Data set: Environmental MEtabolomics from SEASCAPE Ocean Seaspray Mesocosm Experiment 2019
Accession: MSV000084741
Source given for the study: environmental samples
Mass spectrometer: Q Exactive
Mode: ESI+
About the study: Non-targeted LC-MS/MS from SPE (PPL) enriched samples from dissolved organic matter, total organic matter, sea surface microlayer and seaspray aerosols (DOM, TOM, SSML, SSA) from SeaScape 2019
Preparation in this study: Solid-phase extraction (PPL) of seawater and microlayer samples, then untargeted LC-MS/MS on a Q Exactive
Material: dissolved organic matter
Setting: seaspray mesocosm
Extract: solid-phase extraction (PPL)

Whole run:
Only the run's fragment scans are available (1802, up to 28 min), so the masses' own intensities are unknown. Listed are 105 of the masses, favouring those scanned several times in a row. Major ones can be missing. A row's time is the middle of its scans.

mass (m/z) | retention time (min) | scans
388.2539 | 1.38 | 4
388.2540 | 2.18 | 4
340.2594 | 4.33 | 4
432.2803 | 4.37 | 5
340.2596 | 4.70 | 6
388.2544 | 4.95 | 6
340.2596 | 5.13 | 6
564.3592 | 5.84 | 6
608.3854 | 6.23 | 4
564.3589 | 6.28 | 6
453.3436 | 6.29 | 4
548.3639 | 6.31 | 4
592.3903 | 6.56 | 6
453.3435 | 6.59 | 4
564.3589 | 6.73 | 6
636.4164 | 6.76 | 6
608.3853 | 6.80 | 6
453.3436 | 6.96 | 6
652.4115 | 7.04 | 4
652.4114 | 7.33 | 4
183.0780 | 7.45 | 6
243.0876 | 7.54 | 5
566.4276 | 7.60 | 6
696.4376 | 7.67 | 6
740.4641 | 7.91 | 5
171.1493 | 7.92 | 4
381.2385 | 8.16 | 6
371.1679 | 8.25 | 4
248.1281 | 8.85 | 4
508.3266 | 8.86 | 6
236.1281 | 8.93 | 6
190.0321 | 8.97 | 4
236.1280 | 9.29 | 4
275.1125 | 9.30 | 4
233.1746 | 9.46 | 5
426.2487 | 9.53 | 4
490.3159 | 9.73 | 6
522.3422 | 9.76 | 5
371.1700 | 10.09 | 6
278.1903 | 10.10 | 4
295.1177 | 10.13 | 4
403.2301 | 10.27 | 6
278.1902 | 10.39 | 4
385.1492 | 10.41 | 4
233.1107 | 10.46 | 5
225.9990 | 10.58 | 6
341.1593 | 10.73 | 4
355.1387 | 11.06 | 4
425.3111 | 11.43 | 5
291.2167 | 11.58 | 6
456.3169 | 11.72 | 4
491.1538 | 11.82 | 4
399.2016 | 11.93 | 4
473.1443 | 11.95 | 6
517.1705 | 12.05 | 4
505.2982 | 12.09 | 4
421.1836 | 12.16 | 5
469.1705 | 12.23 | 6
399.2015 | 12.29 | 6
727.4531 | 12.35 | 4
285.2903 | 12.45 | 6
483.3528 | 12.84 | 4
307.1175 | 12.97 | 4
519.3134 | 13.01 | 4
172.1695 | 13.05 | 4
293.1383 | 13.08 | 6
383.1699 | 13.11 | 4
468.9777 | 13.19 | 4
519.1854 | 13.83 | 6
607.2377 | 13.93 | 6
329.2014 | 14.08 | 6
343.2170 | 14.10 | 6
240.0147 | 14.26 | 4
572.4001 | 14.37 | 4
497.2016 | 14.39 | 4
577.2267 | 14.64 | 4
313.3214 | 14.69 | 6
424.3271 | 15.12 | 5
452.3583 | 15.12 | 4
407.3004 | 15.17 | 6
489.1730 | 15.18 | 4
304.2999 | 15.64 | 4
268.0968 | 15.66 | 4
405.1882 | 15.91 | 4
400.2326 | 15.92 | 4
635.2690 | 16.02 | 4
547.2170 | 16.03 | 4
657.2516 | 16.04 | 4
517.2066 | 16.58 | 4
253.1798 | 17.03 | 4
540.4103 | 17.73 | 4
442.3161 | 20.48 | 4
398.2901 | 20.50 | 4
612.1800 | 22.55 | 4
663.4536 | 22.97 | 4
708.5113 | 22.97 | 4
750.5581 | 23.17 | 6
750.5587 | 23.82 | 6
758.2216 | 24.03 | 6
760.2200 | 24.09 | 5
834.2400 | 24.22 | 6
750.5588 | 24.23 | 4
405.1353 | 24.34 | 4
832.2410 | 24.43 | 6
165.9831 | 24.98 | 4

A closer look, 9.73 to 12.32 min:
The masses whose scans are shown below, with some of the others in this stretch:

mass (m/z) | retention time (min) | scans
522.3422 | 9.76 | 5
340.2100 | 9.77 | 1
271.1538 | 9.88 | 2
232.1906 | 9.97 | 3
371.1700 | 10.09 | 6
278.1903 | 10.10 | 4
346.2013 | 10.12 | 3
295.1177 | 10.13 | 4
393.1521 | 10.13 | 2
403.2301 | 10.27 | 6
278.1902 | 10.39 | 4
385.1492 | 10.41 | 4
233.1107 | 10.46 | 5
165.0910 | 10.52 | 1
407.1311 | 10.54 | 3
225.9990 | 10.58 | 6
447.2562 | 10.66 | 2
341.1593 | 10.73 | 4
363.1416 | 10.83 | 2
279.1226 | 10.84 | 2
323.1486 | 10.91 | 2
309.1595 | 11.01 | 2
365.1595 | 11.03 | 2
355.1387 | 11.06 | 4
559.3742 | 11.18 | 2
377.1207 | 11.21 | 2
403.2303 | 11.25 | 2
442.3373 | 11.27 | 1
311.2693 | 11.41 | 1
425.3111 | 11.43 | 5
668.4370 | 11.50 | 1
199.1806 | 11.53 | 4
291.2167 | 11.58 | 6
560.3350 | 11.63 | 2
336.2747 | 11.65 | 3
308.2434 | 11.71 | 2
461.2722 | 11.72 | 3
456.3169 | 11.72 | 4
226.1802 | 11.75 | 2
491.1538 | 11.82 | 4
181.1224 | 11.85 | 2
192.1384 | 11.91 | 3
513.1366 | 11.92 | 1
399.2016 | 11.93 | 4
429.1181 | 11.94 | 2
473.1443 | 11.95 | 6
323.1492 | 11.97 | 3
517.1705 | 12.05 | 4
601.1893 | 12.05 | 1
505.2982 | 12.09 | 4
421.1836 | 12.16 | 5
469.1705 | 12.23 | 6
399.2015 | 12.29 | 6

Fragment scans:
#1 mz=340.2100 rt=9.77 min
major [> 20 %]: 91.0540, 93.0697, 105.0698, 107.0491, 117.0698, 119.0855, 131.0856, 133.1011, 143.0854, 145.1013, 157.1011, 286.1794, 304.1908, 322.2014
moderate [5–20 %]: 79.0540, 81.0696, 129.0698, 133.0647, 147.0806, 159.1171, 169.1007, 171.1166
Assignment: Low-mass fragments fit 171.1166 C13H15+, 169.1007 C13H13+, 157.1011 C12H13+, 145.1013 C11H13+, 143.0854 C11H11+, 133.1011 C10H13+, 131.0856 C10H11+, 129.0698 C10H9+, 119.0855 C9H11+, 117.0698 C9H9+, 107.0491 C7H7O+, 105.0698 C8H9+, 93.0697 C7H9+, 91.0540 C7H7+, 81.0696 C6H9+, 79.0540 C6H7+. No confident formula. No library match.

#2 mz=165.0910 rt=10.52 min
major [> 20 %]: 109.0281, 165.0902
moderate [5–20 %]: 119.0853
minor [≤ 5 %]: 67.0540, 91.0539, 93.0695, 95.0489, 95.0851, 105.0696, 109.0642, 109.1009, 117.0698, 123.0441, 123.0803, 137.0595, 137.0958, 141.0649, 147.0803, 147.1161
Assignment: Ion formula C10H13O2+; adduct and structure open. Estimated probability 1.00.
Peaks: 165.0902: C10H13O2+ precursor | 147.0803: C10H11O+ | 137.0958: C9H13O+ | 137.0595: C8H9O2+ | 123.0803: C8H11O+ | 123.0441: C7H7O2+ | 119.0853: C9H11+ | 117.0698: C9H9+ | 109.1009: C8H13+ | 109.0642: C7H9O+ | 109.0281: C6H5O2+ | 105.0696: C8H9+ | 95.0489: C6H7O+ | 93.0695: C7H9+ | 91.0539: C7H7+

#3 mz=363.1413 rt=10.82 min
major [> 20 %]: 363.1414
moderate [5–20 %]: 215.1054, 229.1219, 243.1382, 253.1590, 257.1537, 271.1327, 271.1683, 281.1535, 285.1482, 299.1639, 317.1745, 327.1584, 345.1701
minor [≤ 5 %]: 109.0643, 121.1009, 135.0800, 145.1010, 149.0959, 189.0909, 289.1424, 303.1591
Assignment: Likely formula C17H24O7 ([M+Na]+, ion C17H24NaO7+). Estimated probability 0.89. Likely class: Benzene and substituted derivatives. This ion alone may not settle the call.
Peaks: 363.1414: C17H24NaO7+ precursor | 289.1424: C17H21O4+ | 271.1327: C17H19O3+ | 243.1382: C16H19O2+ | 229.1219: C15H17O2+ | 215.1054: C14H15O2+ | 189.0909: C12H13O2+ | 149.0959: C10H13O+ | 145.1010: C11H13+ | 135.0800: C9H11O+ | 121.1009: C9H13+ | 109.0643: C7H9O+

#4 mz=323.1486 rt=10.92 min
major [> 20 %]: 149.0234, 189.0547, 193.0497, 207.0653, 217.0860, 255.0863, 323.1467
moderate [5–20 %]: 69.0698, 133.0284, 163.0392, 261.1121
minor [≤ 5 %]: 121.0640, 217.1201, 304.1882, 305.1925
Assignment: Likely formula C17H22O6 ([M+H]+, ion C17H23O6+). Estimated probability 0.84. Likely class: Benzene and substituted derivatives.
Peaks: 323.1467: C17H23O6+ precursor | 261.1121: C15H17O4+ | 255.0863: C12H15O6+ | 217.0860: C13H13O3+ | 207.0653: C11H11O4+ | 193.0497: C10H9O4+ | 189.0547: C11H9O3+ | 163.0392: C9H7O3+ | 149.0234: C8H5O3+ | 133.0284: C8H5O2+ | 69.0698: C5H9+

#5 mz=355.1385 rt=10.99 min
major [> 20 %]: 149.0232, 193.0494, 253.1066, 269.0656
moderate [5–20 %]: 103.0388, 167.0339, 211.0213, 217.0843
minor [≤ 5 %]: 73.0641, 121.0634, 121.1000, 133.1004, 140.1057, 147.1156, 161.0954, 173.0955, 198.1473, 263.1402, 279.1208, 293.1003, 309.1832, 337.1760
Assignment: Likely formula C17H22O8 ([M+H]+, ion C17H23O8+). Estimated probability 0.87.
Peaks: 269.0656: C12H13O7+ | 253.1066: C13H17O5+ | 193.0494: C10H9O4+ | 167.0339: C8H7O4+ | 149.0232: C8H5O3+ | 103.0388: C4H7O3+

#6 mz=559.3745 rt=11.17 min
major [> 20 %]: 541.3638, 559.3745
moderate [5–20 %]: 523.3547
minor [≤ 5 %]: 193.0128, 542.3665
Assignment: Best ion formula, uncertain: C32H51N2O6+. Estimated probability 0.57.
Candidates for C32H50N2O6 [M+H]+, with the chance of each: 12% CC1CC(C)CC(C)C(O)C(C#N)=CC=CCC(C2CCCC2C(=O)N2CCOCC2)OC(=O)CC(O)C(C)C1 | 4% CC1(C)CC(C(CC(=O)O)NC(=O)CON=C2C=C3CCC4C(CCC5(C)C4CCC5(C)O)C3(C)CC2)CCO1 | 84% something else
Peaks: 559.3745: C32H51N2O6+ precursor | 541.3638: C32H49N2O5+

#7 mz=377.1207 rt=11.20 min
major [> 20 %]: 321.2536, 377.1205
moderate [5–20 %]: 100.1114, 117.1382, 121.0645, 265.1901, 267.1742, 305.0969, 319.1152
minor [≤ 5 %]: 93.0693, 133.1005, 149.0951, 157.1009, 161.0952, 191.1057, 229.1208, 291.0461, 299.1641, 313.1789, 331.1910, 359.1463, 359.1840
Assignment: Best ion formula, uncertain: C17H22NaO8+. A better scan would help confirm this.

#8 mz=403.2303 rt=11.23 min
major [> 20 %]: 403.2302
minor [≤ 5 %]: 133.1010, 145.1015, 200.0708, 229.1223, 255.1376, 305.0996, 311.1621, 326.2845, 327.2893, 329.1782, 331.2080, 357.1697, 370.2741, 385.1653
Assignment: Best ion formula, uncertain: C24H35O3S+. A better scan would help confirm this.

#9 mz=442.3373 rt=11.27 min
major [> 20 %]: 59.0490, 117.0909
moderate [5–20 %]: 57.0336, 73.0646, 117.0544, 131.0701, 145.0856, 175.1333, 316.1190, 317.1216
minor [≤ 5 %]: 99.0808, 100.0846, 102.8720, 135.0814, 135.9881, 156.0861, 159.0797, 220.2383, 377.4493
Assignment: Likely PPG (7), CC(O)COC(C)COC(C)COC(C)COC(C)COC(C)COC(C)CO (C21H44O8, [M+NH4]+). Estimated probability 0.85. Likely class: Organooxygen compounds.
Candidates for C21H44O8 [M+NH4]+, with the chance of each: 85% PPG (7), CC(O)COC(C)COC(C)COC(C)COC(C)COC(C)COC(C)CO | 15% something else
Peaks: 175.1333: C9H19O3+ | 145.0856: C7H13O3+ | 131.0701: C6H11O3+ | 117.0909: C6H13O2+ | 117.0544: C5H9O3+ | 73.0646: C4H9O+ | 59.0490: C3H7O+ | 57.0336: C3H5O+

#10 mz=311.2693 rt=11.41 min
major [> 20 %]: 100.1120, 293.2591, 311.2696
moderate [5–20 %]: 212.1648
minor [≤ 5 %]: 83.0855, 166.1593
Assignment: Tentatively 1,8-diazacycloicosane-9,20-dione, O=C1CCCCCCCCCCC(=O)NCCCCCCN1 (C18H34N2O2, [M+H]+). Estimated probability 0.52.
Candidates for C18H34N2O2 [M+H]+, with the chance of each: 52% 1,8-diazacycloicosane-9,20-dione, O=C1CCCCCCCCCCC(=O)NCCCCCCN1 | 48% something else
Peaks: 311.2696: C18H35N2O2+ precursor | 293.2591: C18H33N2O+ | 212.1648: C12H22NO2+ | 166.1593: C11H20N+ | 100.1120: C6H14N+ | 83.0855: C6H11+

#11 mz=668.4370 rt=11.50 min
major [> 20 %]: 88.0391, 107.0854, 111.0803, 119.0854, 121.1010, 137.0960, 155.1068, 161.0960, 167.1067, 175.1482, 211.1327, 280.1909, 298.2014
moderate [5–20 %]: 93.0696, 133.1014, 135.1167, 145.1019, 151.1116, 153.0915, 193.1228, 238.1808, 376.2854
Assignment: Best ion formula, uncertain: C36H62NO10+. Estimated probability 0.85.
Peaks: 298.2014: C16H28NO4+ | 280.1909: C16H26NO3+ | 238.1808: C14H24NO2+ | 211.1327: C12H19O3+ | 193.1228: C12H17O2+ | 175.1482: C13H19+ | 167.1067: C10H15O2+ | 161.0960: C11H13O+ | 155.1068: C9H15O2+ | 153.0915: C9H13O2+ | 151.1116: C10H15O+ | 145.1019: C11H13+ | 137.0960: C9H13O+ | 135.1167: C10H15+ | 133.1014: C10H13+ | 121.1010: C9H13+ | 119.0854: C9H11+ | 111.0803: C7H11O+ | 107.0854: C8H11+ | 93.0696: C7H9+ | 88.0391: C3H6NO2+

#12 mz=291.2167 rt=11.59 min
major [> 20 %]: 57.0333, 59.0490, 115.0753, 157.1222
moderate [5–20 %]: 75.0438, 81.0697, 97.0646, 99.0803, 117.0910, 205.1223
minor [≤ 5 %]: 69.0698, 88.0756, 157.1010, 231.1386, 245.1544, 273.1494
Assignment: [M+H]+ of C15H30O5; a weak lead is C=CCOCC(C)OCC(C)OCC(C)OCC(C)O or something close to it. Estimated probability 0.51.
Candidates for C15H30O5 [M+H]+, with the chance of each: 40% C=CCOCC(C)OCC(C)OCC(C)OCC(C)O | 18% 2-[2-[2-(2-prop-2-enoxypropoxy)propoxy]propoxy]propan-1-ol, C=CCOC(C)COC(C)COC(C)COC(C)CO | 42% something else
Peaks: 157.1222: C9H17O2+ | 117.0910: C6H13O2+ | 115.0753: C6H11O2+ | 99.0803: C6H11O+ | 97.0646: C6H9O+ | 81.0697: C6H9+ | 75.0438: C3H7O2+ | 69.0698: C5H9+ | 59.0490: C3H7O+ | 57.0333: C3H5O+

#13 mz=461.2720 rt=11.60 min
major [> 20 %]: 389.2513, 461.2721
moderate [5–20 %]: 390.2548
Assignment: Likely formula C21H42O9 ([M+Na]+, ion C21H42NaO9+). Estimated probability 0.78.
Candidates for C21H42O9 [M+Na]+, with the chance of each: 24% CC(O)COC(C)COC(C)COC(C)COC(C)COC(C)COCCC(=O)O | 11% CC(O)COC(C)COC(C)COC(C)COC(C)COC(C)COC(C)C(=O)O (in silico) | 65% something else
Peaks: 461.2721: C21H42NaO9+ precursor | 389.2513: C18H38NaO7+

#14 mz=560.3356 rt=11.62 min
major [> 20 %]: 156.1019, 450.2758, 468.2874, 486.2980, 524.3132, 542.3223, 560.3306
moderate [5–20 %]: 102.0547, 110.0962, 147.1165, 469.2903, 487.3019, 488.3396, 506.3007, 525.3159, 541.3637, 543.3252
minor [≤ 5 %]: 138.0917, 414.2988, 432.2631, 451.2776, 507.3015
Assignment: Neutral losses: 2 H2O to 524.3132. Low-mass fragments fit 156.1019 C8H14NO2+, 147.1165 C11H15+, 110.0962 C7H12N+, 102.0547 C4H8NO2+. No confident formula. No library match.

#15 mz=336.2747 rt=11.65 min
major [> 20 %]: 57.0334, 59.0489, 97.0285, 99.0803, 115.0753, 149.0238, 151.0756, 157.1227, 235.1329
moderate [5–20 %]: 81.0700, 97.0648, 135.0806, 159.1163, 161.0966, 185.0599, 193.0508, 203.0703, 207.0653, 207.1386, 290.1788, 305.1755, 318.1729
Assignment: Likely formula C17H34O5 ([M+NH4]+, ion C17H38NO5+). Estimated probability 0.79.
Peaks: 161.0966: C11H13O+ | 159.1163: C12H15+ | 157.1227: C9H17O2+ | 151.0756: C9H11O2+ | 135.0806: C9H11O+ | 115.0753: C6H11O2+ | 99.0803: C6H11O+ | 97.0648: C6H9O+ | 97.0285: C5H5O2+ | 81.0700: C6H9+ | 59.0489: C3H7O+ | 57.0334: C3H5O+

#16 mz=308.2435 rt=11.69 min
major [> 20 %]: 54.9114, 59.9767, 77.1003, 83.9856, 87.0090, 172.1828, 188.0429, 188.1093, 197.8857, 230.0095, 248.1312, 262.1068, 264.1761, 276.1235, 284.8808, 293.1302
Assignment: Best ion formula, uncertain: C15H34NO5+. This ion alone may not settle the call.

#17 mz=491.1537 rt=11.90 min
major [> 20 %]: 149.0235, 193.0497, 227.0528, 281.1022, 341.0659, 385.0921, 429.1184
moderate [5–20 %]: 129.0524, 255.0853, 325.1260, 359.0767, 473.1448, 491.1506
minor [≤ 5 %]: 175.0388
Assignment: [M+H]+ of C24H26O11; a weak lead is O=C(OCCO)c1ccc(C(=O)OCCOC(=O)c2ccc(C(=O)OCCOCCO)cc2)cc1 or something close to it. Estimated probability 0.51. Likely class: Carboxylic acids and derivatives. A better scan would help confirm this.
Candidates for C24H26O11 [M+H]+, with the chance of each: 22% O=C(OCCO)c1ccc(C(=O)OCCOC(=O)c2ccc(C(=O)OCCOCCO)cc2)cc1 | 78% something else
Peaks: 491.1506: C24H27O11+ precursor | 473.1448: C24H25O10+ | 429.1184: C22H21O9+ | 385.0921: C20H17O8+ | 359.0767: C18H15O8+ | 341.0659: C18H13O7+ | 281.1022: C14H17O6+ | 255.0853: C12H15O6+ | 193.0497: C10H9O4+ | 175.0388: C10H7O3+ | 149.0235: C8H5O3+

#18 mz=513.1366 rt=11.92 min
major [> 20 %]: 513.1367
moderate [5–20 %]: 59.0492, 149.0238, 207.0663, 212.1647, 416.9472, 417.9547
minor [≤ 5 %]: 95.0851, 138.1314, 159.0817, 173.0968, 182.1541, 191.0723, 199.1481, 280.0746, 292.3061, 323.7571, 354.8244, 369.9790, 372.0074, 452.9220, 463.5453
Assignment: Best ion formula, uncertain: C24H26NaO11+. A better scan would help confirm this.

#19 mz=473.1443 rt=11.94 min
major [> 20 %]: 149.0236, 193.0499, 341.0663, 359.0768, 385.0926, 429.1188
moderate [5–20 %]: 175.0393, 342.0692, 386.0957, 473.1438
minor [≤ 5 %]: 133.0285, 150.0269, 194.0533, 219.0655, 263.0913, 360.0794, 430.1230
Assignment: [M+H]+ of C24H24O10; a weak lead is O=C1OCCOCCOC(=O)c2cccc(c2)C(=O)OCCOCCOC(=O)c2cccc1c2 or something close to it. Estimated probability 0.52. Likely class: Carboxylic acids and derivatives.
Peaks: 473.1438: C24H25O10+ precursor | 359.0768: C18H15O8+ | 219.0655: C12H11O4+ | 193.0499: C10H9O4+ | 175.0393: C10H7O3+ | 149.0236: C8H5O3+

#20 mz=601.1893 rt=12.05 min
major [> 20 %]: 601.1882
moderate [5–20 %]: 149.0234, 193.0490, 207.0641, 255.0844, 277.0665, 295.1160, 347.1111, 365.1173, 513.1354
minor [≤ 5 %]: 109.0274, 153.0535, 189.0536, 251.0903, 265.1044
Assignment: Best ion formula, uncertain: C28H34NaO13+. Estimated probability 0.69.
Candidates for C28H34O13 [M+Na]+, with the chance of each: 9% O=C(OCCOCCO)c1ccc(C(=O)OCCOCCOC(=O)c2ccc(C(=O)OCCOCCO)cc2)cc1 (in silico) | 5% O=C(OCCOCCO)c1ccccc1C(=O)OCCOCCOC(=O)c1ccccc1C(=O)OCCOCCO | 86% something else
Peaks: 601.1882: C28H34NaO13+ precursor | 513.1354: C24H26NaO11+ | 365.1173: C25H17O3+ | 347.1111: C18H19O7+ | 265.1044: C12H18NaO5+ | 255.0844: C10H16NaO6+ | 251.0903: C13H15O5+ | 207.0641: C11H11O4+ | 193.0490: C10H9O4+ | 189.0536: C11H9O3+ | 153.0535: C8H9O3+ | 149.0234: C8H5O3+ | 109.0274: C6H5O2+

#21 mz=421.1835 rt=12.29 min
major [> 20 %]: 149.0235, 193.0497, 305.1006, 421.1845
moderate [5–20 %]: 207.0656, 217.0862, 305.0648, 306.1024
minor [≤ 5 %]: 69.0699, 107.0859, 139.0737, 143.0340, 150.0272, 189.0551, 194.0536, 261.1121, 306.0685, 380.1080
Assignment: Likely formula C20H30O8 ([M+Na]+, ion C20H30NaO8+).

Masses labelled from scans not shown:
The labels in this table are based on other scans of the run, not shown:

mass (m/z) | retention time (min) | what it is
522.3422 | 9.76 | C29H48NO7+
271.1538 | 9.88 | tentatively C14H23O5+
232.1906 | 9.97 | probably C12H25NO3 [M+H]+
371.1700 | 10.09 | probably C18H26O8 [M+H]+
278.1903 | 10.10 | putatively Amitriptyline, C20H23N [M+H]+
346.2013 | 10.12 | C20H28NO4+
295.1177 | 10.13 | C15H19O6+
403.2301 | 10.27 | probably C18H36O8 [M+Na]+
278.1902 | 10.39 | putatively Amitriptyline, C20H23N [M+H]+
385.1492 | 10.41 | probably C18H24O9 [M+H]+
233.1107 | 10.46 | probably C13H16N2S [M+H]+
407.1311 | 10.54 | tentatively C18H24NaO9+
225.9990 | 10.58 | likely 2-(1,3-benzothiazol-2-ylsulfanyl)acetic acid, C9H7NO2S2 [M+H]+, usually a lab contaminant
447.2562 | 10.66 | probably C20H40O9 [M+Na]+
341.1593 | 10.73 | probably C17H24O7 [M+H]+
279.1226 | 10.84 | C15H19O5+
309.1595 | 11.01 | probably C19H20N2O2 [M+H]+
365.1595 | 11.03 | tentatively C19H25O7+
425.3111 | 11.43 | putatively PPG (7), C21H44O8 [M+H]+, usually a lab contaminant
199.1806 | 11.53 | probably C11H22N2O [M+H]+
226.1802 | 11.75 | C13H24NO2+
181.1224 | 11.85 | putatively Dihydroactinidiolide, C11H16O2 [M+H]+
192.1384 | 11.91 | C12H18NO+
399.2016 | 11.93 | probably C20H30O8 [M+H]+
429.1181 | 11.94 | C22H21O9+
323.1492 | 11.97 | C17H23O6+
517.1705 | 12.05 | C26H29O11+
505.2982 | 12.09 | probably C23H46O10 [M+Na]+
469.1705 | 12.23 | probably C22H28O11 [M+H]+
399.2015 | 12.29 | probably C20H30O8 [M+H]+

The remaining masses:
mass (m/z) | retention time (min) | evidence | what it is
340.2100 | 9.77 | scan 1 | unassigned
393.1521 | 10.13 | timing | probably [M+Na]+ of the molecule that gives 371.1700 (C18H26O8)
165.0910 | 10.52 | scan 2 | C10H13O2+
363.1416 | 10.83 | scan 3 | probably C17H24O7 [M+Na]+
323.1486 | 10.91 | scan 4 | probably C17H22O6 [M+H]+
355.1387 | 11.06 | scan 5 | probably C17H22O8 [M+H]+
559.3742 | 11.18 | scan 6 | tentatively C32H51N2O6+
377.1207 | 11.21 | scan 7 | tentatively C17H22NaO8+
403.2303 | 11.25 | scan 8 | tentatively C24H35O3S+
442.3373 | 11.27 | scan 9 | likely PPG (7), C21H44O8 [M+NH4]+, usually a lab contaminant
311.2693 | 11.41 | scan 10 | tentatively 1,8-diazacycloicosane-9,20-dione, C18H34N2O2 [M+H]+, usually a lab contaminant
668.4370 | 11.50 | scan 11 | tentatively C36H62NO10+
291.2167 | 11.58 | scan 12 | tentatively C=CCOCC(C)OCC(C)OCC(C)OCC(C)O or an isomer, C15H30O5 [M+H]+, usually a lab contaminant
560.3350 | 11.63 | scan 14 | unassigned
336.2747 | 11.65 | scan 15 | probably C17H34O5 [M+NH4]+
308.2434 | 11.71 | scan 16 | tentatively C15H34NO5+
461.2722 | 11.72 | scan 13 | probably C21H42O9 [M+Na]+
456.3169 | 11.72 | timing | probably [M+NH4]+ of the molecule that gives 461.2722 (C21H42O9)
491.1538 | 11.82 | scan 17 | tentatively O=C(OCCO)c1ccc(C(=O)OCCOC(=O)c2ccc(C(=O)OCCOCCO)cc2)cc1 or an isomer, C24H26O11 [M+H]+, usually a lab contaminant
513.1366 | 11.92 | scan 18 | tentatively C24H26NaO11+
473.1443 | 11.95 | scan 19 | tentatively O=C1OCCOCCOC(=O)c2cccc(c2)C(=O)OCCOCCOC(=O)c2cccc1c2 or an isomer, C24H24O10 [M+H]+, usually a lab contaminant
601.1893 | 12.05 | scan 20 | tentatively C28H34NaO13+
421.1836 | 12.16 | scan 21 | probably C20H30O8 [M+Na]+

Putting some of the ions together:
- At 10.09 min, 2 masses probably come from one molecule, C18H26O8: 371.1700 [M+H]+ and 393.1521 [M+Na]+.
- At 11.72 min, 2 masses probably come from one molecule, C21H42O9: 461.2722 [M+Na]+ and 456.3169 [M+NH4]+.